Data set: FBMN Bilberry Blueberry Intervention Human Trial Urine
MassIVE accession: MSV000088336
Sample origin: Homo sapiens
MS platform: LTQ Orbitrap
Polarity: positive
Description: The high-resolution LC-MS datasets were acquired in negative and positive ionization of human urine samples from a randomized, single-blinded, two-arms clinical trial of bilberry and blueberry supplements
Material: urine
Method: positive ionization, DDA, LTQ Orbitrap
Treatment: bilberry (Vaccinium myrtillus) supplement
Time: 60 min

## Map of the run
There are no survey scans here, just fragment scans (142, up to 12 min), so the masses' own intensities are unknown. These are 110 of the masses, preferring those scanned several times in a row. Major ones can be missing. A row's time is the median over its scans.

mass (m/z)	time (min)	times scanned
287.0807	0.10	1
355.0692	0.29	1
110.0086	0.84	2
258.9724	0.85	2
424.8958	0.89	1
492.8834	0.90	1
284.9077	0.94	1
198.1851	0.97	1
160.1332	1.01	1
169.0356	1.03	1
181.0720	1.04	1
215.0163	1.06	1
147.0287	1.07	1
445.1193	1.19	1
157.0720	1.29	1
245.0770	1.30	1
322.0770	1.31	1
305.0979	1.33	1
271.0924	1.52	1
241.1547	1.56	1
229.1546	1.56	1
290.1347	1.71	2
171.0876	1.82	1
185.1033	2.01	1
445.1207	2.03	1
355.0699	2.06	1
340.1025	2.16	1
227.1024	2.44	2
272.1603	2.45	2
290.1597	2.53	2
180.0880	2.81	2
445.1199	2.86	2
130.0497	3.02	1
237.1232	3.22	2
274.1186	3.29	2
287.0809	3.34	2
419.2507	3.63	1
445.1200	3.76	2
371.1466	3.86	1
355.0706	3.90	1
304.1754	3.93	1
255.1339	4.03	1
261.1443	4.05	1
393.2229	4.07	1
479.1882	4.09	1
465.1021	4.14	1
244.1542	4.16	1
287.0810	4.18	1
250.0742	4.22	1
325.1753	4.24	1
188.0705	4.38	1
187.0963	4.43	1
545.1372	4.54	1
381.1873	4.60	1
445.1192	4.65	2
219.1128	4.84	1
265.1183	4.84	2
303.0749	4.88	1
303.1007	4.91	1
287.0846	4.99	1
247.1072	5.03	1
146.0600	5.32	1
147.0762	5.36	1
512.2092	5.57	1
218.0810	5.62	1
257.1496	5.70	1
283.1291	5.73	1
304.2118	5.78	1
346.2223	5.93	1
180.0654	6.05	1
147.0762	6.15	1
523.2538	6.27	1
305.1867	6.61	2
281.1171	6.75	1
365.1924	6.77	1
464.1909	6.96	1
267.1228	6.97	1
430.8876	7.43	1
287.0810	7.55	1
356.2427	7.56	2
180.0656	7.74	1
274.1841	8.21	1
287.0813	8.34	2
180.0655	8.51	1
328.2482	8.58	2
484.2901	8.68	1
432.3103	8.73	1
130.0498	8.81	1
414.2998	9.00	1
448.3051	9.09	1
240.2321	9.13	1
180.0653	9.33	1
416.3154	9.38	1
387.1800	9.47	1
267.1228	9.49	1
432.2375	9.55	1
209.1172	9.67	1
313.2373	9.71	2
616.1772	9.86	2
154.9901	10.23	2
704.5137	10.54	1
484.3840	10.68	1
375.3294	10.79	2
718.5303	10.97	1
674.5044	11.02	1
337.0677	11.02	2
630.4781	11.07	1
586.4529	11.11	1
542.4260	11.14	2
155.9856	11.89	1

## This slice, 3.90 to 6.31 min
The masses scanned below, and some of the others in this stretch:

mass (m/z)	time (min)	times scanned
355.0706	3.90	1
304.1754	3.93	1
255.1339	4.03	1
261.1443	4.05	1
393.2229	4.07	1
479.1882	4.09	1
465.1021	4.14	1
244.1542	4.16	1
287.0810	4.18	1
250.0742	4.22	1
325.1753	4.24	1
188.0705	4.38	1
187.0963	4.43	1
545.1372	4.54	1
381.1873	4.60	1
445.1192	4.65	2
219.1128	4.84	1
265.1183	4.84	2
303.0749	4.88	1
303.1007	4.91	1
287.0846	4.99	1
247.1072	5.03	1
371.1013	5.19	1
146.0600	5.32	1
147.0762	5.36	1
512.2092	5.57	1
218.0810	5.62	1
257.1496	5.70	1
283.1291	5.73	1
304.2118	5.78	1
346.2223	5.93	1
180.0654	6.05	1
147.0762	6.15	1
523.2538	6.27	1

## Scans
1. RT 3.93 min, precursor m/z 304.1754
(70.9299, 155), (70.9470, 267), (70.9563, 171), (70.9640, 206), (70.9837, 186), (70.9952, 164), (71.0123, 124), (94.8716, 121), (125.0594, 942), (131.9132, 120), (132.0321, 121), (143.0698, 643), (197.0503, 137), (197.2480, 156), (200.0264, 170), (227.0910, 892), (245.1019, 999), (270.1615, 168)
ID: Tentative composition C14H26NO6+. Estimated probability 0.84.
Assigned peaks:
  245.1019: C11H17O6+
  227.0910: C11H15O5+
  143.0698: C7H11O3+
  125.0594: C7H9O2+
  71.0123: C3H3O2+

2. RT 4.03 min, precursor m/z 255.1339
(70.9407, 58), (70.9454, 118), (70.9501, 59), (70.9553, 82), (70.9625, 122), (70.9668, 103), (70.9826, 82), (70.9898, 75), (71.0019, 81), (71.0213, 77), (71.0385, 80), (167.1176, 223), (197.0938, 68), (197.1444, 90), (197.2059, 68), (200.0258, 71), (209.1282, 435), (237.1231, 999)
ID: Ion C12H19N2O4+, likely [M+H]+ of C12H18N2O4; structure open. Estimated probability 0.83.
Assigned peaks:
  237.1231: C12H17N2O3+
  209.1282: C11H17N2O2+
  167.1176: C9H15N2O+

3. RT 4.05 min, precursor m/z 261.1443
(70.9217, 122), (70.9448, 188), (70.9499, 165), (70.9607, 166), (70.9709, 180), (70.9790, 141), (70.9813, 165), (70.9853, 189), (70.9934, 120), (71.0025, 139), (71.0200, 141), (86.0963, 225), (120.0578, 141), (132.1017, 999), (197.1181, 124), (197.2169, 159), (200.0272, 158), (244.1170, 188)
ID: Ion C11H21N2O5+, likely [M+H]+ of C11H20N2O5; structure open. Much of the strong signal is not assigned to this ion.

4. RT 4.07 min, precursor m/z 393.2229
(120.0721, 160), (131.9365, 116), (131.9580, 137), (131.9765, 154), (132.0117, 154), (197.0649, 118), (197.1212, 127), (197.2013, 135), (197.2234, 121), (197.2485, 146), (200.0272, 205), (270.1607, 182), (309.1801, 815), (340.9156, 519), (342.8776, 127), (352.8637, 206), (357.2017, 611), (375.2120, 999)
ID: Tentative composition C17H33N2O8+. Estimated probability 0.58.
Assigned peaks:
  375.2120: C17H31N2O7+
  357.2017: C17H29N2O6+
  309.1801: C16H25N2O4+
  197.2013: C12H25N2+
  197.0649: C6H13O7+

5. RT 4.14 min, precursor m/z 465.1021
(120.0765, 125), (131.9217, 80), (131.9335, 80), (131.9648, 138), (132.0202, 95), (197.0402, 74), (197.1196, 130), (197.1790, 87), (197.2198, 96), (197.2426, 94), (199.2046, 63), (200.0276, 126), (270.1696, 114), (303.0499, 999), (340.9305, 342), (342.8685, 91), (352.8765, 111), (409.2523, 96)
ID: The ion is C21H21O12+.

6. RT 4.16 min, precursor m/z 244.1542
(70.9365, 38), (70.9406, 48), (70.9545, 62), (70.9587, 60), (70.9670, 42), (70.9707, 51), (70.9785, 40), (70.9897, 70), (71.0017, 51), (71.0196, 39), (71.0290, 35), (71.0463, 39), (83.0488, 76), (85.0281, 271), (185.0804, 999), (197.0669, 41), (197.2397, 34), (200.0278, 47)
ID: The ion is C12H22NO4+. Estimated probability 1.00.
Assigned peaks:
  185.0804: C9H13O4+
  85.0281: C4H5O2+
  83.0488: C5H7O+

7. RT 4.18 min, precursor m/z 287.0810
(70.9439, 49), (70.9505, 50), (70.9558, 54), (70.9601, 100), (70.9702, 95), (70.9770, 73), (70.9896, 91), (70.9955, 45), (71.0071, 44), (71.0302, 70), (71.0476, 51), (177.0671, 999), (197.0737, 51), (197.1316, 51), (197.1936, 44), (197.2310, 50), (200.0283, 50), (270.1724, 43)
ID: Tentative composition C9H21O6P2+. A better scan would help confirm this. Estimated probability 0.72.
Possible structures for C9H20O6P2 [M+H]+ (probability):
  32% CCC1(COP(C)(=O)OC)COP(C)(=O)OC1
  68% something else
Assigned peaks:
  177.0671: C7H14O3P+

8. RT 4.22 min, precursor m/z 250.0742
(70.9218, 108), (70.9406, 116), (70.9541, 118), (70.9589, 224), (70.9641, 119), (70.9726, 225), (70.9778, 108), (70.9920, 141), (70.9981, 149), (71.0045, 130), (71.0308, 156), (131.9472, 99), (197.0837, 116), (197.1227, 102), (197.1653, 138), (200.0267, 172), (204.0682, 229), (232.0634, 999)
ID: Tentative composition C9H16NO5S+. Much of the strong signal is not assigned to this ion.

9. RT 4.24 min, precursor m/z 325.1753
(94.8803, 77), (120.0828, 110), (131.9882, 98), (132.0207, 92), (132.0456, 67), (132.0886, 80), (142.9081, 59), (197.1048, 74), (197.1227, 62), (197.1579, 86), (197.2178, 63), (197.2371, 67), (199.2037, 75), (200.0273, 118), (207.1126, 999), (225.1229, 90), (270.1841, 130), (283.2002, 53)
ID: Tentative composition C16H25N2O5+. Estimated probability 0.60.
Assigned peaks:
  225.1229: C11H17N2O3+
  207.1126: C11H15N2O2+

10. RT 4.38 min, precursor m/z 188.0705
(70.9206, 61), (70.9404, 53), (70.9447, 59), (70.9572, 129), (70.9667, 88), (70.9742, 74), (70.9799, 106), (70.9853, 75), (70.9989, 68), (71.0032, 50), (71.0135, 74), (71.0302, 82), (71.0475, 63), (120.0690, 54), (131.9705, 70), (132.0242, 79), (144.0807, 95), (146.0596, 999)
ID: The ion is C11H10NO2+. Estimated probability 0.94.
Assigned peaks:
  146.0596: C9H8NO+
  144.0807: C10H10N+
  71.0135: C3H3O2+

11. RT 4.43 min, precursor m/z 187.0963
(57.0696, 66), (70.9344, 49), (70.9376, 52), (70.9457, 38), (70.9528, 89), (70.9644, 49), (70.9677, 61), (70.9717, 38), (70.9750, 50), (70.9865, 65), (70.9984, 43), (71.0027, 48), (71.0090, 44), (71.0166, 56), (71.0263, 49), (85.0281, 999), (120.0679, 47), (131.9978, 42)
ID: Tentative composition C9H15O4+. Estimated probability 0.89.
Assigned peaks:
  85.0281: C4H5O2+
  57.0696: C4H9+

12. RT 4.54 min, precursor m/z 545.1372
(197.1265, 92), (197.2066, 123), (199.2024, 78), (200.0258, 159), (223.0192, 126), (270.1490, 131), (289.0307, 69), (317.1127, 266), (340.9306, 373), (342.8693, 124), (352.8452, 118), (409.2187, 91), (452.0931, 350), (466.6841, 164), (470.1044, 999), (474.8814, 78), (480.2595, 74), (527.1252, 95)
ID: Ion C21H29N4O9S2+, likely [M+H]+ of C21H28N4O9S2; structure open. Estimated probability 0.81. Class: Carboxylic acids and derivatives. A better scan would help confirm this.
Possible structures for C21H28N4O9S2 [M+H]+ (probability):
  14% NC(CSSCC(NC(=O)CCC(NC(=O)Cc1ccccc1)C(=O)O)C(=O)NCC(=O)O)C(=O)O (in silico)
  86% something else
Assigned peaks:
  527.1252: C21H27N4O8S2+
  470.1044: C19H24N3O7S2+
  452.0931: C19H22N3O6S2+
  270.1490: C17H20NO2+

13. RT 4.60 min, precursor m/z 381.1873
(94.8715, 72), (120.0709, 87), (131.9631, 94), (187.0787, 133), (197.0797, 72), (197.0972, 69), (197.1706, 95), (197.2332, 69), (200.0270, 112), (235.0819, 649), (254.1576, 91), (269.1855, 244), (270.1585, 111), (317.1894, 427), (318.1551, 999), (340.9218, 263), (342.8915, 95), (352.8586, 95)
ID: Candidate ion formulas, none certain: C16H33N2O4S2+ 0.23. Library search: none.

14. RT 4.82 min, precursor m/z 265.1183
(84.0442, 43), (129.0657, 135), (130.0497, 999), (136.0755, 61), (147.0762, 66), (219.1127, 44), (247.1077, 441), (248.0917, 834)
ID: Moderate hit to Phenylacetylglutamine, c1cccc(CC(=O)NC(CCC(N)=O)C(=O)O)c1; C13H16N2O4 as [M+H]+. The formula is firmer than the structure. Belongs to Organic acids and derivatives / Carboxylic acids and derivatives.
Assigned peaks:
  248.0917: C13H14NO4+
  247.1077: C13H15N2O3+
  147.0762: C5H11N2O3+
  136.0755: C8H10NO+
  130.0497: C5H8NO3+
  129.0657: C5H9N2O2+
  84.0442: C4H6NO+

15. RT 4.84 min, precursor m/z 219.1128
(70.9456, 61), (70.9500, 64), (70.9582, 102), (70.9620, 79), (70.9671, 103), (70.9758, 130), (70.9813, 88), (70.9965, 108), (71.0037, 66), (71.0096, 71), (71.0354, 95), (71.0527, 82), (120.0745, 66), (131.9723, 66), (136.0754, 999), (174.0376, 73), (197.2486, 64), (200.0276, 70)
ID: Ion C12H15N2O2+, likely [M+H]+ of C12H14N2O2; structure open. Estimated probability 0.75.
Assigned peaks:
  136.0754: C8H10NO+

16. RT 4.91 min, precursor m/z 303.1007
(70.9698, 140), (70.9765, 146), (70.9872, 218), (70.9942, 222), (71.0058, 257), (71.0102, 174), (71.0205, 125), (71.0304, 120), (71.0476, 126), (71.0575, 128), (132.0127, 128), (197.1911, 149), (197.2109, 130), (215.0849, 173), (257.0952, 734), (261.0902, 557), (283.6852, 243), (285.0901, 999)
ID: Neutral losses: H2O to 285.0901, C2H2O to 261.0902, CH2O2 to 257.0952. Candidate ion formulas, none certain: C20H15O3+ 0.77. Assuming C20H15O3+: fragment formulas: 285.0901 C20H13O2+, 261.0902 C18H13O2+, 257.0952 C19H13O+, 215.0849 C17H11+. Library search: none.

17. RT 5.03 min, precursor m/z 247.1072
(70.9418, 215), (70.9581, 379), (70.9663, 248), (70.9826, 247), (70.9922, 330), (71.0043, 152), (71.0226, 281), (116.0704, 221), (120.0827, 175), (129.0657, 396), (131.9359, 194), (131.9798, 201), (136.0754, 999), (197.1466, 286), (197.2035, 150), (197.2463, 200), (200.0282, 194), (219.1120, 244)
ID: Ion C13H15N2O3+, likely [M+H]+ of C13H14N2O3; structure open. Much of the strong signal is not assigned to this ion.

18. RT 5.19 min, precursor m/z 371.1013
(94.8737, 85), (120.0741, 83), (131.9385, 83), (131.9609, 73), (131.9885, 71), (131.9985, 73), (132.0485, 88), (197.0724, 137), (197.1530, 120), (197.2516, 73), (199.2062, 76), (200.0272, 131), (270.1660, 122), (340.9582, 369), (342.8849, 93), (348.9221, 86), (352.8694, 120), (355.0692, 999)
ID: Tentative composition C17H16ClN6O2+. Estimated probability 0.54.
Assigned peaks:
  355.0692: C16H12ClN6O2+

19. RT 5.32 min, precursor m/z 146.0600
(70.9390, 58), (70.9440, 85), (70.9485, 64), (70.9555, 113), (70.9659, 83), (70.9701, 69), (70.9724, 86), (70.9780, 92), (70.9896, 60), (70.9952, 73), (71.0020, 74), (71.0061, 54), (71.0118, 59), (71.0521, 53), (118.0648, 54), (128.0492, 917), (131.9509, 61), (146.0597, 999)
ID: The ion is C9H8NO+. Estimated probability 0.99.
Assigned peaks:
  146.0597: C9H8NO+ precursor
  128.0492: C9H6N+
  118.0648: C8H8N+

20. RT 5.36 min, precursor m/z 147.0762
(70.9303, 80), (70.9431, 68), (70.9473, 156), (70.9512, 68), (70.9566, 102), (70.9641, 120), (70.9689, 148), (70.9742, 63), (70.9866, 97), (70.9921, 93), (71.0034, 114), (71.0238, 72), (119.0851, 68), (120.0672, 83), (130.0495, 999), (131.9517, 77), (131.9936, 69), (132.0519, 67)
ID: The ion is C5H11N2O3+. Estimated probability 0.98.
Possible structures for C5H7NO3 [M+NH4]+ (probability):
  10% dimethadione, CC1(C)OC(=O)N=C1O
  90% something else
Assigned peaks:
  130.0495: C5H8NO3+
  71.0238: C2H3N2O+

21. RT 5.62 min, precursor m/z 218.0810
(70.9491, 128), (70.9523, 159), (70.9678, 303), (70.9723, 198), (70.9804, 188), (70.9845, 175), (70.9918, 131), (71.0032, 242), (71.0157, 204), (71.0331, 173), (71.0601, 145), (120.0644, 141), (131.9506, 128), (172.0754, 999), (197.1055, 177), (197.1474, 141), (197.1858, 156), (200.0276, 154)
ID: Tentative composition C12H12NO3+. Much of the strong signal is not assigned to this ion.

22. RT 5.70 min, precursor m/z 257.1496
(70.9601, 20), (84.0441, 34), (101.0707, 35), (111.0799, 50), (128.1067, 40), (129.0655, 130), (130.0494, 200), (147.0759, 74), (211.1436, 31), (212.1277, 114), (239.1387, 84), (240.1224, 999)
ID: Ion C12H21N2O4+, likely [M+H]+ of C12H20N2O4; structure open. Estimated probability 0.93. Class: Carboxylic acids and derivatives.
Assigned peaks:
  240.1224: C12H18NO4+
  239.1387: C12H19N2O3+
  212.1277: C11H18NO3+
  147.0759: C5H11N2O3+
  130.0494: C5H8NO3+
  129.0655: C5H9N2O2+
  128.1067: C7H14NO+
  111.0799: C7H11O+

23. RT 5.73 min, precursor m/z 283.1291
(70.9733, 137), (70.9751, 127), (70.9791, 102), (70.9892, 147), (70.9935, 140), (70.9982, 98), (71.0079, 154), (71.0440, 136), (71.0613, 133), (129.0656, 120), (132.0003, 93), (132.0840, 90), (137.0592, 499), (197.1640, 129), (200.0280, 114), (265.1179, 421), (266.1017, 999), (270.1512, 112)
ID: Tentative composition C13H19N2O5+. Estimated probability 0.55.
Possible structures for C13H18N2O5 [M+H]+ (probability):
  14% NC(CCC(=O)NCCc1ccc(O)c(O)c1)C(=O)O
  5% NC(=O)CCC(NCCc1ccc(O)c(O)c1)C(=O)O
  81% something else
Assigned peaks:
  266.1017: C13H16NO5+
  265.1179: C13H17N2O4+
  137.0592: C8H9O2+
  129.0656: C5H9N2O2+

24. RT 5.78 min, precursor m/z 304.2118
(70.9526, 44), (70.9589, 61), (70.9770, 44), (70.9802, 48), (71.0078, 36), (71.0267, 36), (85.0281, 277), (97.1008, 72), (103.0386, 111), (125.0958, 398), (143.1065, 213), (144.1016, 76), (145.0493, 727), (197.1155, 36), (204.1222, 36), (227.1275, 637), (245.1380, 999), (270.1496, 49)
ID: The ion is C15H30NO5+. Estimated probability 0.98.
Assigned peaks:
  245.1380: C12H21O5+
  227.1275: C12H19O4+
  145.0493: C6H9O4+
  144.1016: C7H14NO2+
  143.1065: C8H15O2+
  125.0958: C8H13O+
  103.0386: C4H7O3+
  97.1008: C7H13+
  85.0281: C4H5O2+

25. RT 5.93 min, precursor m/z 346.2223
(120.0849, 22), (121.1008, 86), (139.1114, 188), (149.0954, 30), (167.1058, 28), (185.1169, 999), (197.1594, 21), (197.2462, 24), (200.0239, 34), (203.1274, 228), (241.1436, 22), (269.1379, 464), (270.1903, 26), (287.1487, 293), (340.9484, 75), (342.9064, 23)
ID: The ion is C17H32NO6+. Estimated probability 1.00.
Assigned peaks:
  287.1487: C14H23O6+
  269.1379: C14H21O5+
  203.1274: C10H19O4+
  185.1169: C10H17O3+
  139.1114: C9H15O+
  121.1008: C9H13+

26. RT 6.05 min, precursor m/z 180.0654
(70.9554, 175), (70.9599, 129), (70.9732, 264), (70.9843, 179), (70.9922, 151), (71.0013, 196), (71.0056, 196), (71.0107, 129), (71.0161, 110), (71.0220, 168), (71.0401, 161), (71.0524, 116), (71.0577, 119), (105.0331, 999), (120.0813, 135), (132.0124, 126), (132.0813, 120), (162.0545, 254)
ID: [M+H]+ of C9H9NO3; best candidate, uncertain: Hippuric acid, O=C(O)CNC(=O)c1ccccc1. Much of the strong signal is not assigned to this ion.

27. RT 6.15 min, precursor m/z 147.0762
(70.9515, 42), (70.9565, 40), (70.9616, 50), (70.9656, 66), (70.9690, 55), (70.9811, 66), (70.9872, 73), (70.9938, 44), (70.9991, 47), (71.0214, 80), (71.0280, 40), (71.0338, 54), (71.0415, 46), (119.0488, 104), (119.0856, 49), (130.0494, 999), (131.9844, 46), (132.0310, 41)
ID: Ion C5H11N2O3+, likely [M+H]+ of C5H10N2O3; structure open. Estimated probability 0.85. Class: Carboxylic acids and derivatives.
Possible structures for C5H10N2O3 [M+H]+ (probability):
  25% Glutamine, NC(=O)CCC(N)C(=O)O
  75% something else
Assigned peaks:
  130.0494: C5H8NO3+

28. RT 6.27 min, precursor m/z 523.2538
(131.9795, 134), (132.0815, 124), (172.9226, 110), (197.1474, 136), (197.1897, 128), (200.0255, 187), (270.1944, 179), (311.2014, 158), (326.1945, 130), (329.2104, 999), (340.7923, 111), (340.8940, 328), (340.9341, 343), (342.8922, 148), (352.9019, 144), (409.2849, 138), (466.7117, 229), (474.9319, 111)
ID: Tentative composition C27H39O10+. Much of the strong signal is not assigned to this ion.

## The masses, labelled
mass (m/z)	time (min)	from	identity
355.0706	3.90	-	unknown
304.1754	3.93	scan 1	tentatively C14H26NO6+
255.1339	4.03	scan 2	probably C12H18N2O4 [M+H]+
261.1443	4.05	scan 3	probably C11H20N2O5 [M+H]+ (the spectrum may be mixed)
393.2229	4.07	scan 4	tentatively C17H33N2O8+
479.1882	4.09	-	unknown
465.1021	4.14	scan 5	probably C21H21O12+
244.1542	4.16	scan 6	C12H22NO4+
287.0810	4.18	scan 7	tentatively C9H21O6P2+
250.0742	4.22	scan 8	tentatively C9H16NO5S+ (the spectrum may be mixed)
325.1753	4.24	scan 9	tentatively C16H25N2O5+
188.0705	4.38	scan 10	C11H10NO2+
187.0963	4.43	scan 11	tentatively C9H15O4+
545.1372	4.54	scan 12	probably C21H28N4O9S2 [M+H]+
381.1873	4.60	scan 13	unknown
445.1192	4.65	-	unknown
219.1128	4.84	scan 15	probably C12H14N2O2 [M+H]+
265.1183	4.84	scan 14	tentatively Phenylacetylglutamine or an isomer, C13H16N2O4 [M+H]+
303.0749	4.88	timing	probably [M+K]+ of the molecule that gives 265.1183 (tentatively Phenylacetylglutamine or an isomer)
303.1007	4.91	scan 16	unknown
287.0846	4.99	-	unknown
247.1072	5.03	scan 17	probably C13H14N2O3 [M+H]+ (the spectrum may be mixed)
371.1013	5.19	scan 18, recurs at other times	tentatively C17H16ClN6O2+ (perhaps background, or a peak's tail)
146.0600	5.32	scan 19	C9H8NO+
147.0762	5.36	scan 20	C5H11N2O3+
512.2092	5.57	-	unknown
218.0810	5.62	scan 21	tentatively C12H12NO3+ (the spectrum may be mixed)
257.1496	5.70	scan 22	probably C12H20N2O4 [M+H]+
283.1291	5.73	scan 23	tentatively C13H19N2O5+
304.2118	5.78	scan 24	C15H30NO5+
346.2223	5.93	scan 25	C17H32NO6+
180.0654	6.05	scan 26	tentatively Hippuric acid, C9H9NO3 [M+H]+ (the spectrum may be mixed)
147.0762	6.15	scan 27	probably C5H10N2O3 [M+H]+
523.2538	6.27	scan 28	tentatively C27H39O10+ (the spectrum may be mixed)

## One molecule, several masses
- At 4.84 min, 2 masses probably come from one molecule, tentatively Phenylacetylglutamine or an isomer (C13H16N2O4): 265.1183 [M+H]+ and 303.0749 [M+K]+.